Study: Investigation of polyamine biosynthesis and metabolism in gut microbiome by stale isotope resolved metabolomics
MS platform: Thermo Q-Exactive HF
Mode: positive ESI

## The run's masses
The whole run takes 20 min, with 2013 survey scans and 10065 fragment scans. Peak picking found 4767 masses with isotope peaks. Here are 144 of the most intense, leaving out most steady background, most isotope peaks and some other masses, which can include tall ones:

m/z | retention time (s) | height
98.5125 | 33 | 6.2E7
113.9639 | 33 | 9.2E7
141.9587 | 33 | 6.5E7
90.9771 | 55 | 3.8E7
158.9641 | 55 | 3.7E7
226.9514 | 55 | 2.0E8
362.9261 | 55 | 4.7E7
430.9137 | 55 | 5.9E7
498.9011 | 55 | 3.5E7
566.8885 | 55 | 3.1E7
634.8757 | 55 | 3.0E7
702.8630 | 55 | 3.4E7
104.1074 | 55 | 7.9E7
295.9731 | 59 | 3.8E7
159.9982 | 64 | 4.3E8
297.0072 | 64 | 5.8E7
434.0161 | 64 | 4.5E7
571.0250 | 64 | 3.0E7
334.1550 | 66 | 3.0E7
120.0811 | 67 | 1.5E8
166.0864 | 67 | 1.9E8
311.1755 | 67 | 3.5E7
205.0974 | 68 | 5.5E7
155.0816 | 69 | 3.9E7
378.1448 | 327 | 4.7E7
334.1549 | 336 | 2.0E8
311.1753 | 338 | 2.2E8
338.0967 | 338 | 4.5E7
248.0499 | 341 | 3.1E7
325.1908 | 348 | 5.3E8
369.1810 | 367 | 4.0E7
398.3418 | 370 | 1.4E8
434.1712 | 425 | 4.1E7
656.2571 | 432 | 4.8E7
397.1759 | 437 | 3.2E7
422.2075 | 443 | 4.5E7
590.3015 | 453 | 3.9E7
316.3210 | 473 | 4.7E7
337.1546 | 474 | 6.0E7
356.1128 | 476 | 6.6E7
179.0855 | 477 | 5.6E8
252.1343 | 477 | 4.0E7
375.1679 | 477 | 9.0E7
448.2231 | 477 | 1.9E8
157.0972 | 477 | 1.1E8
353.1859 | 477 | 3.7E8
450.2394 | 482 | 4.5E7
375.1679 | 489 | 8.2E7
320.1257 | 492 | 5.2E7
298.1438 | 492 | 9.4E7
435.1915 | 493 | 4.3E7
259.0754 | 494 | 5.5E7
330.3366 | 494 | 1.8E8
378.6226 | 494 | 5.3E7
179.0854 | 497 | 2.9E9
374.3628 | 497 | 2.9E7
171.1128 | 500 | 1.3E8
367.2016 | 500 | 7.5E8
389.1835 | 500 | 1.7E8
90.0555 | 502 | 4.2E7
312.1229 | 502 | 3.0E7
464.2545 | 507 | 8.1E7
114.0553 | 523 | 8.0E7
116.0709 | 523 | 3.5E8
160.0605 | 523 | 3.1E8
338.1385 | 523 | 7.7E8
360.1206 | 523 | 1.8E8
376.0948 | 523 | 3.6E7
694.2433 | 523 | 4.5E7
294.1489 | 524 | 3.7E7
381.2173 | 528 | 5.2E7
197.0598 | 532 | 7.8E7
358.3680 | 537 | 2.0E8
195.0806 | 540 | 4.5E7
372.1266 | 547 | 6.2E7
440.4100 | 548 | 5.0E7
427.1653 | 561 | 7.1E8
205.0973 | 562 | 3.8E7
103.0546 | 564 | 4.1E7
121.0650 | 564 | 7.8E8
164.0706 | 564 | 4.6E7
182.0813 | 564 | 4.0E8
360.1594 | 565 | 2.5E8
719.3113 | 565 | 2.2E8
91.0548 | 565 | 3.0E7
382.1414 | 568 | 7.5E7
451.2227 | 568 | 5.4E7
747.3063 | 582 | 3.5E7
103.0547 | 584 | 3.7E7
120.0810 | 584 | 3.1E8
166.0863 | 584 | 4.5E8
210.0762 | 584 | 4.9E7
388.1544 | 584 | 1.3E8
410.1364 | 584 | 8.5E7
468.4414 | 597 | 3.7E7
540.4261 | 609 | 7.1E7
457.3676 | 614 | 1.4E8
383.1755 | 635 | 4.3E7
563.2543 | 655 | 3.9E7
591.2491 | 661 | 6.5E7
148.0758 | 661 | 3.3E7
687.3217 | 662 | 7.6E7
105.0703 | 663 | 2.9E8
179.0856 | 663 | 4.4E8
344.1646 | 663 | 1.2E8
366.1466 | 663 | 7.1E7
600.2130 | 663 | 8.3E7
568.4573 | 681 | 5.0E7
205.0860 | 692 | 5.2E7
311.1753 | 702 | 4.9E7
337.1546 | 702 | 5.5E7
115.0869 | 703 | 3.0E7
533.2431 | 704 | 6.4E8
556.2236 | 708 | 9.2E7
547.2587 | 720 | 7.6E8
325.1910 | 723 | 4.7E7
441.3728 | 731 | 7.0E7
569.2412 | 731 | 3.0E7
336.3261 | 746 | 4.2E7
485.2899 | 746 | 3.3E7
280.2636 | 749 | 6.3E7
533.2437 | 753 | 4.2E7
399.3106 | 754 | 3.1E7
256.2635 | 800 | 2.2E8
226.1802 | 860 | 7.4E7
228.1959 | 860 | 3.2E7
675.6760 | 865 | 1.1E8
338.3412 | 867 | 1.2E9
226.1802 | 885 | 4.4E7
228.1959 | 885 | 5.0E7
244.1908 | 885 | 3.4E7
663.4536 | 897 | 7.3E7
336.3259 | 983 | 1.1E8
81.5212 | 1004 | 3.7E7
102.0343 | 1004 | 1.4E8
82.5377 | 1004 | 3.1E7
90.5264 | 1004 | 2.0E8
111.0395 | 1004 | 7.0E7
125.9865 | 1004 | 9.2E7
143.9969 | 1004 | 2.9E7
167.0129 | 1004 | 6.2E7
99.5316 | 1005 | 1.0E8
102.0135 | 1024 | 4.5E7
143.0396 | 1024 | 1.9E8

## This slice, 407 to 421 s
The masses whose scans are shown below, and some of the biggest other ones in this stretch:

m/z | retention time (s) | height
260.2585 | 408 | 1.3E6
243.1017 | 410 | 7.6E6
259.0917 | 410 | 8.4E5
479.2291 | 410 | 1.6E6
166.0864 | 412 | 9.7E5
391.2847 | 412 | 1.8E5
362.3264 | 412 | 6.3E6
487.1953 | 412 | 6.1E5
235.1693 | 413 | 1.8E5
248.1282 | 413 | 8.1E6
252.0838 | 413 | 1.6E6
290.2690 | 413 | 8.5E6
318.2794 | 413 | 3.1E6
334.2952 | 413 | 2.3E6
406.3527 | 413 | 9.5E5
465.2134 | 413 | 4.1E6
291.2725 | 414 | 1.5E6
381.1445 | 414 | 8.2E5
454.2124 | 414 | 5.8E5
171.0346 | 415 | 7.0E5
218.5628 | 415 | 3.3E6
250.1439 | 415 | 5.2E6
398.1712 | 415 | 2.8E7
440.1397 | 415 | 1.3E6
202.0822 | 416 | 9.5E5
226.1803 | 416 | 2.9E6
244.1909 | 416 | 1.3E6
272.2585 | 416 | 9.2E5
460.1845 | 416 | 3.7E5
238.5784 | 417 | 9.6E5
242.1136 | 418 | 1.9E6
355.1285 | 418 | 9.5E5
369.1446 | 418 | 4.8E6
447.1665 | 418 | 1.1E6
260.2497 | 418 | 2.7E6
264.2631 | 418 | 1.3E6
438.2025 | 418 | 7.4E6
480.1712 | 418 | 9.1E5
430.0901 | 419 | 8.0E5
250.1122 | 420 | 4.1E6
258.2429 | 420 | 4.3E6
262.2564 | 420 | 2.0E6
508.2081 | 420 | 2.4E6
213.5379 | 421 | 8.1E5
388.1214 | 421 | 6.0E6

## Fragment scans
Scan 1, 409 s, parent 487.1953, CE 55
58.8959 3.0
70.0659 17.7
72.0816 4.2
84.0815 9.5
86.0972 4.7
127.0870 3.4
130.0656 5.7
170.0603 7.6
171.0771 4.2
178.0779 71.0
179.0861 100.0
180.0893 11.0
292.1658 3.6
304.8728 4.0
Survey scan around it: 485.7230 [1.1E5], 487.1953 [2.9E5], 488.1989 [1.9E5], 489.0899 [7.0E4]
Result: Low-mass fragments fit 130.0656 C9H8N+, 84.0815 C5H10N+, 70.0659 C4H8N+. Possible markers: 70.0659 (proline immonium).

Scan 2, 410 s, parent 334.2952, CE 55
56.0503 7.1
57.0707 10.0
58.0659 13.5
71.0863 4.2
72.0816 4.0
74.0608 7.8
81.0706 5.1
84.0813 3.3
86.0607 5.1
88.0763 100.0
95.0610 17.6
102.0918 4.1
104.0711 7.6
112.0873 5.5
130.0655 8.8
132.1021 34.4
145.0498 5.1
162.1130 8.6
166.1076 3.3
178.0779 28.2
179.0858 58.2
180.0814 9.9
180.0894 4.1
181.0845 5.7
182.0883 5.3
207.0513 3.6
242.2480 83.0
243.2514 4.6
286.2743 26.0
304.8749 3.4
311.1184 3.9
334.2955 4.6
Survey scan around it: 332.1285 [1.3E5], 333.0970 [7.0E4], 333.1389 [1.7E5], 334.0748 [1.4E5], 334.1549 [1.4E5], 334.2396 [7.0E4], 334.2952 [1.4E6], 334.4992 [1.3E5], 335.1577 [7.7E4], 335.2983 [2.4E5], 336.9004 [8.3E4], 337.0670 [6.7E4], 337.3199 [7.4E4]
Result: Ion formula C18H40NO4+; adduct and structure open. Estimated probability 0.94.
Peak assignments:
56.0503 C3H6N+
57.0707 C4H9+
58.0659 C3H8N+
71.0863 C5H11+
74.0608 C3H8NO+
81.0706 C6H9+
86.0607 C4H8NO+
88.0763 C4H10NO+
102.0918 C5H12NO+
104.0711 C4H10NO2+
132.1021 C6H14NO2+
162.1130 C7H16NO3+ (loss of C11H24O)
242.2480 C15H32NO+ (loss of C3H8O3)
286.2743 C17H36NO2+ (loss of CH4O2)
334.2955 C18H40NO4+ (precursor)

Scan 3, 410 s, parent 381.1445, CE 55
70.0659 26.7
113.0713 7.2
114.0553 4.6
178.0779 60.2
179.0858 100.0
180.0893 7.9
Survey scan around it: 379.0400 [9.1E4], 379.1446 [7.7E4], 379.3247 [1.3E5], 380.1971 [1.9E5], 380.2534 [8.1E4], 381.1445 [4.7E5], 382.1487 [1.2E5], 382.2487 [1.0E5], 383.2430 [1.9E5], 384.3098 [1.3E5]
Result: Tentative composition C21H21N2O5+. Estimated probability 0.88.
Peak assignments:
70.0659 C4H8N+
113.0713 C5H9N2O+
114.0553 C5H8NO2+
178.0779 C14H10+•
179.0858 C14H11+
Possible structures for C21H22N2O6 [M+H-H2O]+ (probability):
O=C(O)NCCCC(NC(=O)OCC1c2ccccc2-c2ccccc21)C(=O)O (in silico), p=17%
other, p=83%

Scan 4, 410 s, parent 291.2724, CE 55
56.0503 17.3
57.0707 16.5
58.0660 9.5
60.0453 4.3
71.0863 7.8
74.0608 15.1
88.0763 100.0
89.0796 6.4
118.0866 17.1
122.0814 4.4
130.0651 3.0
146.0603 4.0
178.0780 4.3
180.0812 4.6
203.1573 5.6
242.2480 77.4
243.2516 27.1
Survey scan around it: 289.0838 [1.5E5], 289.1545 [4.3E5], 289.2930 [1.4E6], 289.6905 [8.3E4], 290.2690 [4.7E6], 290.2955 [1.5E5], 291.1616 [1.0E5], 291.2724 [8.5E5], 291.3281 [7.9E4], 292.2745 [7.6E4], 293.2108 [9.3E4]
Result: Ion C16H36NO3+, likely [M+H]+ of C16H35NO3; structure open. Estimated probability 0.84. Class: Organonitrogen compounds. The selected precursor is its M+1 isotope peak.

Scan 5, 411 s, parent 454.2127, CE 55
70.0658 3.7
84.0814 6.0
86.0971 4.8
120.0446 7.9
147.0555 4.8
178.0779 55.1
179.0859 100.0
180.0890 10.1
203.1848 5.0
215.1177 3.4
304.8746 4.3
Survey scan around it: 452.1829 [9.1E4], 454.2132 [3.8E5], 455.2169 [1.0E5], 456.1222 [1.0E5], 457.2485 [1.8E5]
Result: Candidate ion formulas, none certain: C28H28N3O3+ 0.78. The first would be C28H27N3O3 as [M+H]+. Assuming C28H28N3O3+: peaks explained: 179.0859 C14H11+, 147.0555 C8H7N2O+, 120.0446 C7H6NO+, 86.0971 C5H12N+, 84.0814 C5H10N+.

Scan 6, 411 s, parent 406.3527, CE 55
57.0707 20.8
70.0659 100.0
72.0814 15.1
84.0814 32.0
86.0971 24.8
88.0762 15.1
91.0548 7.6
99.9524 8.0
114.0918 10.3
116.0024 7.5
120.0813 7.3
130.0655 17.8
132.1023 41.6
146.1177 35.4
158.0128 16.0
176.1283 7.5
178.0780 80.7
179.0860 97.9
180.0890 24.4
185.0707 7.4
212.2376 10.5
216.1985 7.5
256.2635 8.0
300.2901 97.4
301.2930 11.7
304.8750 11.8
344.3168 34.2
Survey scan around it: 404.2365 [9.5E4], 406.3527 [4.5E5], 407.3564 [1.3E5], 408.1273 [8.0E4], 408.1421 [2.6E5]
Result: [M+H]+ of C22H47NO5; a weak lead is CCCCCCCCCCCCN(CCOCCO)CCOCCOCCO or something close to it. Estimated probability 0.57.
Peak assignments:
57.0707 C4H9+
70.0659 C4H8N+
72.0814 C4H10N+
84.0814 C5H10N+
86.0971 C5H12N+
88.0762 C4H10NO+
91.0548 C7H7+
114.0918 C6H12NO+
120.0813 C8H10N+
132.1023 C6H14NO2+
146.1177 C7H16NO2+
176.1283 C8H18NO3+
212.2376 C14H30N+ (loss of C8H18O5)
300.2901 C18H38NO2+ (loss of C4H10O3)
344.3168 C20H42NO3+ (loss of C2H6O2)

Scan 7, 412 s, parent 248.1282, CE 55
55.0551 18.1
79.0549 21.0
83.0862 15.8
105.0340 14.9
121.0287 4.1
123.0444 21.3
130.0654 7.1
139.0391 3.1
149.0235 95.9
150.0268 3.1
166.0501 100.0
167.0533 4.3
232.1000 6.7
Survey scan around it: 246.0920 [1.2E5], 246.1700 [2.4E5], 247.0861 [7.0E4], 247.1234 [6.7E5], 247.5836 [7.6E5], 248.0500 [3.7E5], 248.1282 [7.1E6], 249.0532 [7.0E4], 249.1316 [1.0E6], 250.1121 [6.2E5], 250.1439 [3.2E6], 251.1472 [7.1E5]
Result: Ion C14H18NO3+, likely [M+H]+ of C14H17NO3; structure open. Estimated probability 0.98.
Peak assignments:
55.0551 C4H7+ (loss of C10H11NO3)
79.0549 C6H7+ (loss of C8H11NO3)
83.0862 C6H11+ (loss of C8H7NO3)
105.0340 C7H5O+ (loss of C7H13NO2)
121.0287 C7H5O2+ (loss of C7H13NO)
123.0444 C7H7O2+ (loss of C7H11NO)
130.0654 C9H8N+ (loss of C5H10O3)
149.0235 C8H5O3+ (loss of C6H13N)
166.0501 C8H8NO3+ (loss of C6H10)

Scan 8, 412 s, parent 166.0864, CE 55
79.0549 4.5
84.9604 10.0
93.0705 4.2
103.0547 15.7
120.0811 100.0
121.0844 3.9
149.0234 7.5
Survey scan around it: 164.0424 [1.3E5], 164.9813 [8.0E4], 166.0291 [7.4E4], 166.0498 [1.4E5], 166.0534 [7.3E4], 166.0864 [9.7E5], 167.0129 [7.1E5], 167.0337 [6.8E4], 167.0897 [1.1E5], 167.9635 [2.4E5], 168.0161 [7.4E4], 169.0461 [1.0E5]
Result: [M+H]+ of Phenylalanine (C9H11NO2); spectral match. NC(Cc1ccccc1)C(=O)O.
Peak assignments:
79.0549 C6H7+ (loss of C3H5NO2)
93.0705 C7H9+ (loss of C2H3NO2)
103.0547 C8H7+ (loss of CH5NO2)
120.0811 C8H10N+ (loss of CH2O2)

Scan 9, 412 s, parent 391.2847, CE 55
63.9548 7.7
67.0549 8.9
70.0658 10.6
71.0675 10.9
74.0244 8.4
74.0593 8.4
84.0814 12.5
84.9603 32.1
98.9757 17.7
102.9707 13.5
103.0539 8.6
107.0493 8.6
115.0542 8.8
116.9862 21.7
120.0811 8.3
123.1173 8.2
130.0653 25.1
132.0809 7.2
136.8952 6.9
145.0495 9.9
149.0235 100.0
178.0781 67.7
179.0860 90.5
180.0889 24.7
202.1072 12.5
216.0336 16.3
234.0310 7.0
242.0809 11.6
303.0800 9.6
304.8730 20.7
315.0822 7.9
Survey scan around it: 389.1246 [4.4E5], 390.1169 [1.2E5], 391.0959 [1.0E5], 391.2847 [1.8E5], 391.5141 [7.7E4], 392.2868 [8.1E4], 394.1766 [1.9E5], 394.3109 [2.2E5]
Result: Low-mass fragments fit 149.0235 C8H5O3+, 132.0809 C9H10N+, 130.0653 C9H8N+, 123.1173 C9H15+, 120.0811 C8H10N+, 107.0493 C7H7O+, 84.0814 C5H10N+, 74.0244 C2H4NO2+, 70.0658 C4H8N+, 67.0549 C5H7+. Possible markers: 149.0235 (phthalate), 130.0653 (indole methylene).

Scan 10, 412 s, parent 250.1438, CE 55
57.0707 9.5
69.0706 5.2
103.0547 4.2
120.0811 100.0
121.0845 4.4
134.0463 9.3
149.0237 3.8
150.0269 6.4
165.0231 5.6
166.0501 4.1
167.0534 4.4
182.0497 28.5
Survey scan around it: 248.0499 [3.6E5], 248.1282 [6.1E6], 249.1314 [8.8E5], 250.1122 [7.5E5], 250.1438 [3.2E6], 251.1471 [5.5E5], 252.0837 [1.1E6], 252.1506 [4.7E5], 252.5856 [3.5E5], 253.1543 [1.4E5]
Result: Ion formula C14H20NO3+; adduct and structure open. Estimated probability 1.00. Class: Carboxylic acids and derivatives.
Peak assignments:
57.0707 C4H9+ (loss of C10H11NO3)
69.0706 C5H9+ (loss of C9H11NO3)
103.0547 C8H7+ (loss of C6H13NO3)
120.0811 C8H10N+ (loss of C6H10O3)
166.0501 C8H8NO3+ (loss of C6H12)

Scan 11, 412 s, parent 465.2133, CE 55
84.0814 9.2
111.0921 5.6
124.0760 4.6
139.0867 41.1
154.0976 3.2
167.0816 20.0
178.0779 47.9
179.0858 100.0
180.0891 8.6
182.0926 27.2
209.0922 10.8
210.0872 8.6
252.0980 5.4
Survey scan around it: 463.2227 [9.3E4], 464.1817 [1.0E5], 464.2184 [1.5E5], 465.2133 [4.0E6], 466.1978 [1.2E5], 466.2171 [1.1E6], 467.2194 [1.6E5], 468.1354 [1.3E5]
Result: Tentative composition C25H29N4O5+. Estimated probability 0.83. Class: Fluorenes.
Peak assignments:
84.0814 C5H10N+
111.0921 C6H11N2+
124.0760 C7H10NO+
139.0867 C7H11N2O+
167.0816 C8H11N2O2+
178.0779 C14H10+•
179.0858 C14H11+
182.0926 C8H12N3O2+
209.0922 C10H13N2O3+
210.0872 C9H12N3O3+
252.0980 C11H14N3O4+

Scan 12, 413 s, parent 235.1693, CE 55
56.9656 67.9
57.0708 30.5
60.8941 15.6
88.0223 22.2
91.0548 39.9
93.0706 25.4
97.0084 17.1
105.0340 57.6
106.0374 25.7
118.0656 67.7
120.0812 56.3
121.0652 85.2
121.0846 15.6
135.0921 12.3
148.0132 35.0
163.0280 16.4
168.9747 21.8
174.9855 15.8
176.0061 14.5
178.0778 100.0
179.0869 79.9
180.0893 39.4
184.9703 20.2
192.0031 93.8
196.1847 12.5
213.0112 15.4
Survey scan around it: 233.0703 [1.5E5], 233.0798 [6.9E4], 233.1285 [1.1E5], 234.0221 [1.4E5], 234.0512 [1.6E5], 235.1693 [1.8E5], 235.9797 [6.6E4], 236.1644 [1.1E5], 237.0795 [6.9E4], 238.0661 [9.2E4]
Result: Low-mass fragments fit 121.0652 C8H9O+, 93.0706 C7H9+, 91.0548 C7H7+. Possible markers: 91.0548 (benzyl or tropylium).

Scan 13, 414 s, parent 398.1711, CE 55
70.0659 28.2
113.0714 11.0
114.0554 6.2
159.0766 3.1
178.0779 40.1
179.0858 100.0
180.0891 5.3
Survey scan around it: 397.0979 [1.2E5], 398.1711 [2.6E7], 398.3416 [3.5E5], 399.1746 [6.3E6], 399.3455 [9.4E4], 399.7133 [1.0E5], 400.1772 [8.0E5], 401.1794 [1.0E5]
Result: Tentatively Fmoc-Cit-OH, NC(=O)NCCCC(NC(=O)OCC1c2ccccc2-c2ccccc21)C(=O)O (C21H23N3O5, [M+H]+). Estimated probability 0.68. Class: Fluorenes.
Peak assignments:
70.0659 C4H8N+
113.0714 C5H9N2O+
114.0554 C5H8NO2+
178.0779 C14H10+•
179.0858 C14H11+
Possible structures for C21H23N3O5 [M+H]+ (probability):
Fmoc-Cit-OH, NC(=O)NCCCC(NC(=O)OCC1c2ccccc2-c2ccccc21)C(=O)O, p=68%
NC(CCCNC(=O)NC(=O)OCC1c2ccccc2-c2ccccc21)C(=O)O, p=9%
other, p=23%

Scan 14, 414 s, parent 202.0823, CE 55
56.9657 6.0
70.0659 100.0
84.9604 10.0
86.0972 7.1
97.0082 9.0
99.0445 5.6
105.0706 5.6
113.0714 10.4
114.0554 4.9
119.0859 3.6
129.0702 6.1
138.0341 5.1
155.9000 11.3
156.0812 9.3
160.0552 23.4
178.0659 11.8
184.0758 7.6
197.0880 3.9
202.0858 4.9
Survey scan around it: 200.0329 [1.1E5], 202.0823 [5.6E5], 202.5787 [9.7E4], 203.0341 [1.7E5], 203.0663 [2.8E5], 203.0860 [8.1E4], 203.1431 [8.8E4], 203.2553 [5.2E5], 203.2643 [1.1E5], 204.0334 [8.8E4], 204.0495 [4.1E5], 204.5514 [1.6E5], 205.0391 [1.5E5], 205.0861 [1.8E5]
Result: Candidate ion formulas, none certain: C7H12N3O4+ 0.42. Low-mass fragments fit 129.0702 C10H9+, 113.0714 C5H9N2O+, 99.0445 C5H7O2+, 70.0659 C4H8N+. Possible markers: 70.0659 (proline immonium).

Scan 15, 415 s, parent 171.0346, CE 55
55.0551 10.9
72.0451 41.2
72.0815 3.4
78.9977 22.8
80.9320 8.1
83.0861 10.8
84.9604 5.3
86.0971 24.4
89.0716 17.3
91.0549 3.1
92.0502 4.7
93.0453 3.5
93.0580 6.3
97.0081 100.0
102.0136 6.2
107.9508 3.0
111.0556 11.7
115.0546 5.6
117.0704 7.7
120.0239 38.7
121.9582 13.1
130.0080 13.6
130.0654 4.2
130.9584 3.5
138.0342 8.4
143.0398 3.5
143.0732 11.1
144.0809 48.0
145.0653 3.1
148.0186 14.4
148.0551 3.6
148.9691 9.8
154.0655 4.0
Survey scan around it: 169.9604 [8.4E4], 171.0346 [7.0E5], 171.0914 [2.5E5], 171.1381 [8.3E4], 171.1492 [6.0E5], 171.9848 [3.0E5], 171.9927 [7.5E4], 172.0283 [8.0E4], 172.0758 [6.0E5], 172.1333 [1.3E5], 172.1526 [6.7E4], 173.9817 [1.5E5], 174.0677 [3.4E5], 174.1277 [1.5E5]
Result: Low-mass fragments fit 111.0556 C5H7N2O+. The spectrum may be mixed.

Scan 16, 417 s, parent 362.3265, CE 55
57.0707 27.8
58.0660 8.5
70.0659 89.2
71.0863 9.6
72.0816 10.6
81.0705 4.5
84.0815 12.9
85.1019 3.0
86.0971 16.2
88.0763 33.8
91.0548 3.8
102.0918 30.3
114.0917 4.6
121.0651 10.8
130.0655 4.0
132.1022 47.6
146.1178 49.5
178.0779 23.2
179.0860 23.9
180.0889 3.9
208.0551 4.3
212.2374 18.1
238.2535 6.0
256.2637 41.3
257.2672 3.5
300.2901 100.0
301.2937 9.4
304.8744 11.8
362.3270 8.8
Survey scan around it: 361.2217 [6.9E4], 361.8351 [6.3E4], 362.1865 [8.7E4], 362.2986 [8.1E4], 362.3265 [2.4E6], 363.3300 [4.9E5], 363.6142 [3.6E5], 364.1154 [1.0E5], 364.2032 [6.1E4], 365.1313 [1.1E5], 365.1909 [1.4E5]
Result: [M+H]+ of C20H43NO4; a weak lead is CCCCCCCCCCCCN(CCOCCO)CCOCCO or something close to it. Estimated probability 0.54. Class: Organonitrogen compounds.
Peak assignments:
57.0707 C4H9+
58.0660 C3H8N+
70.0659 C4H8N+
71.0863 C5H11+
72.0816 C4H10N+
81.0705 C6H9+
84.0815 C5H10N+
86.0971 C5H12N+
88.0763 C4H10NO+
102.0918 C5H12NO+
114.0917 C6H12NO+
121.0651 C8H9O+
132.1022 C6H14NO2+
146.1178 C7H16NO2+
212.2374 C14H30N+ (loss of C6H14O4)
256.2637 C16H34NO+ (loss of C4H10O3)
300.2901 C18H38NO2+ (loss of C2H6O2)
362.3270 C20H44NO4+ (precursor)

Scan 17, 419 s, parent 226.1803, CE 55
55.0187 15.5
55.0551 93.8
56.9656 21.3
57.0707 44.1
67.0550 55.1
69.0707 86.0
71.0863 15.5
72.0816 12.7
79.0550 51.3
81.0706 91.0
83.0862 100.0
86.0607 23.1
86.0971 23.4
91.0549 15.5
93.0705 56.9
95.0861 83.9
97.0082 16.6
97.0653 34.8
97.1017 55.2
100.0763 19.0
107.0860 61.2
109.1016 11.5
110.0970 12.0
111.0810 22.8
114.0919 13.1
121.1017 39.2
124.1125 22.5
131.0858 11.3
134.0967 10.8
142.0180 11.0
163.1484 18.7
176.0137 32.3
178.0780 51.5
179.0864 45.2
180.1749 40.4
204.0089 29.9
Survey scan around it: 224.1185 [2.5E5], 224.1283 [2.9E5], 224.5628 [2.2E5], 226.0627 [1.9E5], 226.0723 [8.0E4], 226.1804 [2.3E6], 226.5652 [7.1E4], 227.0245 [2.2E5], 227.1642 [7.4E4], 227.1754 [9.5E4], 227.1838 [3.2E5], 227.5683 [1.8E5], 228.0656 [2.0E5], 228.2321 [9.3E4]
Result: Ion formula C13H24NO2+; adduct and structure open. Estimated probability 1.00.
Peak assignments:
55.0187 C3H3O+ (loss of C10H21NO)
55.0551 C4H7+ (loss of C9H17NO2)
57.0707 C4H9+ (loss of C9H15NO2)
67.0550 C5H7+ (loss of C8H17NO2)
69.0707 C5H9+ (loss of C8H15NO2)
71.0863 C5H11+ (loss of C8H13NO2)
72.0816 C4H10N+ (loss of C9H14O2)
79.0550 C6H7+ (loss of C7H17NO2)
81.0706 C6H9+ (loss of C7H15NO2)
83.0862 C6H11+ (loss of C7H13NO2)
86.0607 C4H8NO+ (loss of C9H16O)
86.0971 C5H12N+ (loss of C8H12O2)
91.0549 C7H7+
93.0705 C7H9+ (loss of C6H15NO2)
95.0861 C7H11+ (loss of C6H13NO2)
97.0653 C6H9O+ (loss of C7H15NO)
97.1017 C7H13+ (loss of C6H11NO2)
100.0763 C5H10NO+ (loss of C8H14O)
107.0860 C8H11+ (loss of C5H13NO2)
109.1016 C8H13+ (loss of C5H11NO2)
110.0970 C7H12N+ (loss of C6H12O2)
111.0810 C7H11O+ (loss of C6H13NO)
114.0919 C6H12NO+ (loss of C7H12O)
121.1017 C9H13+ (loss of C4H11NO2)
124.1125 C8H14N+ (loss of C5H10O2)
131.0858 C10H11+
163.1484 C12H19+ (loss of CH5NO2)
180.1749 C12H22N+ (loss of CH2O2)

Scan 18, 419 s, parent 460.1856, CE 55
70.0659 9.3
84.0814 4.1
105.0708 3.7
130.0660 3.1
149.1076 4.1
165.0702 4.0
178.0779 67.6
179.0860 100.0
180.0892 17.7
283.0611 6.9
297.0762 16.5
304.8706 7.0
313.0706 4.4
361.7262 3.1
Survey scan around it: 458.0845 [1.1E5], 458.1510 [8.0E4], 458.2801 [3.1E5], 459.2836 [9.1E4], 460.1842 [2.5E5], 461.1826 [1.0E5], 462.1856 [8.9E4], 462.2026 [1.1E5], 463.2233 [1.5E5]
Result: Tentative composition C24H27N3NaO5+. Another ion of the same compound would help confirm this. Estimated probability 0.68.
Peak assignments:
70.0659 C4H8N+
84.0814 C5H10N+
149.1076 C9H13N2+
178.0779 C14H10+•
179.0860 C14H11+
283.0611 C16H11O5+ (loss of C8H16N3Na)
297.0762 C17H13O5+ (loss of C7H14N3Na)

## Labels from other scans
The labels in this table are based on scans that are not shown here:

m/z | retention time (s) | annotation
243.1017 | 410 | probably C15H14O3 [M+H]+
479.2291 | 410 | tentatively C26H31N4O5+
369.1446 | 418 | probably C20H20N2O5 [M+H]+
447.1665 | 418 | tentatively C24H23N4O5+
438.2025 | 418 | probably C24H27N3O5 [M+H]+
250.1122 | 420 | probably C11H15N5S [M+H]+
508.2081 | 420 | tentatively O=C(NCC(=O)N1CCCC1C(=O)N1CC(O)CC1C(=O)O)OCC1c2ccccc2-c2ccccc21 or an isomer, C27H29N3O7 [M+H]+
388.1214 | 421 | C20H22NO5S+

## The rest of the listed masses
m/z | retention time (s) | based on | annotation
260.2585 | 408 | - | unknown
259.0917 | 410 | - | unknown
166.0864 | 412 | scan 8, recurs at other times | putatively Phenylalanine, C9H11NO2 [M+H]+ (perhaps background, or a peak's tail)
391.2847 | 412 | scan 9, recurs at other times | unknown (perhaps background, or a peak's tail)
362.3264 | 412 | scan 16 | tentatively CCCCCCCCCCCCN(CCOCCO)CCOCCO or an isomer, C20H43NO4 [M+H]+, usually a lab contaminant
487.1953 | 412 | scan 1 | unknown
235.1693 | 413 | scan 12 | unknown
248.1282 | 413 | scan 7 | probably C14H17NO3 [M+H]+
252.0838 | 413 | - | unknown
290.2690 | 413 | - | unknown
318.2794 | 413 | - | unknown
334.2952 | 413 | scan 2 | C18H40NO4+
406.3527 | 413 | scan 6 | tentatively CCCCCCCCCCCCN(CCOCCO)CCOCCOCCO or an isomer, C22H47NO5 [M+H]+, usually a lab contaminant
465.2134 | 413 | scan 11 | tentatively C25H29N4O5+
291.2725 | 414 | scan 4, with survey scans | probably an isotope peak of 290.2690
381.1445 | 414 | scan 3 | tentatively C21H21N2O5+
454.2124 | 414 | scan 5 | unknown
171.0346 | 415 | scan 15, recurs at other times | unknown (perhaps background, or a peak's tail)
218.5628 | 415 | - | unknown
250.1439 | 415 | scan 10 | C14H20NO3+
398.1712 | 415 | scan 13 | tentatively Fmoc-Cit-OH, C21H23N3O5 [M+H]+
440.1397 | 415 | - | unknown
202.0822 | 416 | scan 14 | unknown
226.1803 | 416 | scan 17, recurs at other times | C13H24NO2+ (perhaps background, or a peak's tail)
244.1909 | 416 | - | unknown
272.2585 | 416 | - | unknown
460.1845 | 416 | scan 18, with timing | probably [M+Na]+ of the molecule that gives 438.2025 (C24H27N3O5)
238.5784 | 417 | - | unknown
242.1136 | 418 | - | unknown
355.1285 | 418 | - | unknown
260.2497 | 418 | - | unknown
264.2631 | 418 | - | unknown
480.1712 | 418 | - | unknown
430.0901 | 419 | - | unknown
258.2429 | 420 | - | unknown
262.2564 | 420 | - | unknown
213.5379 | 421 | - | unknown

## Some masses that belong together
- At 418 s, 2 masses probably come from one molecule, C24H27N3O5: 438.2025 [M+H]+ and 460.1845 [M+Na]+.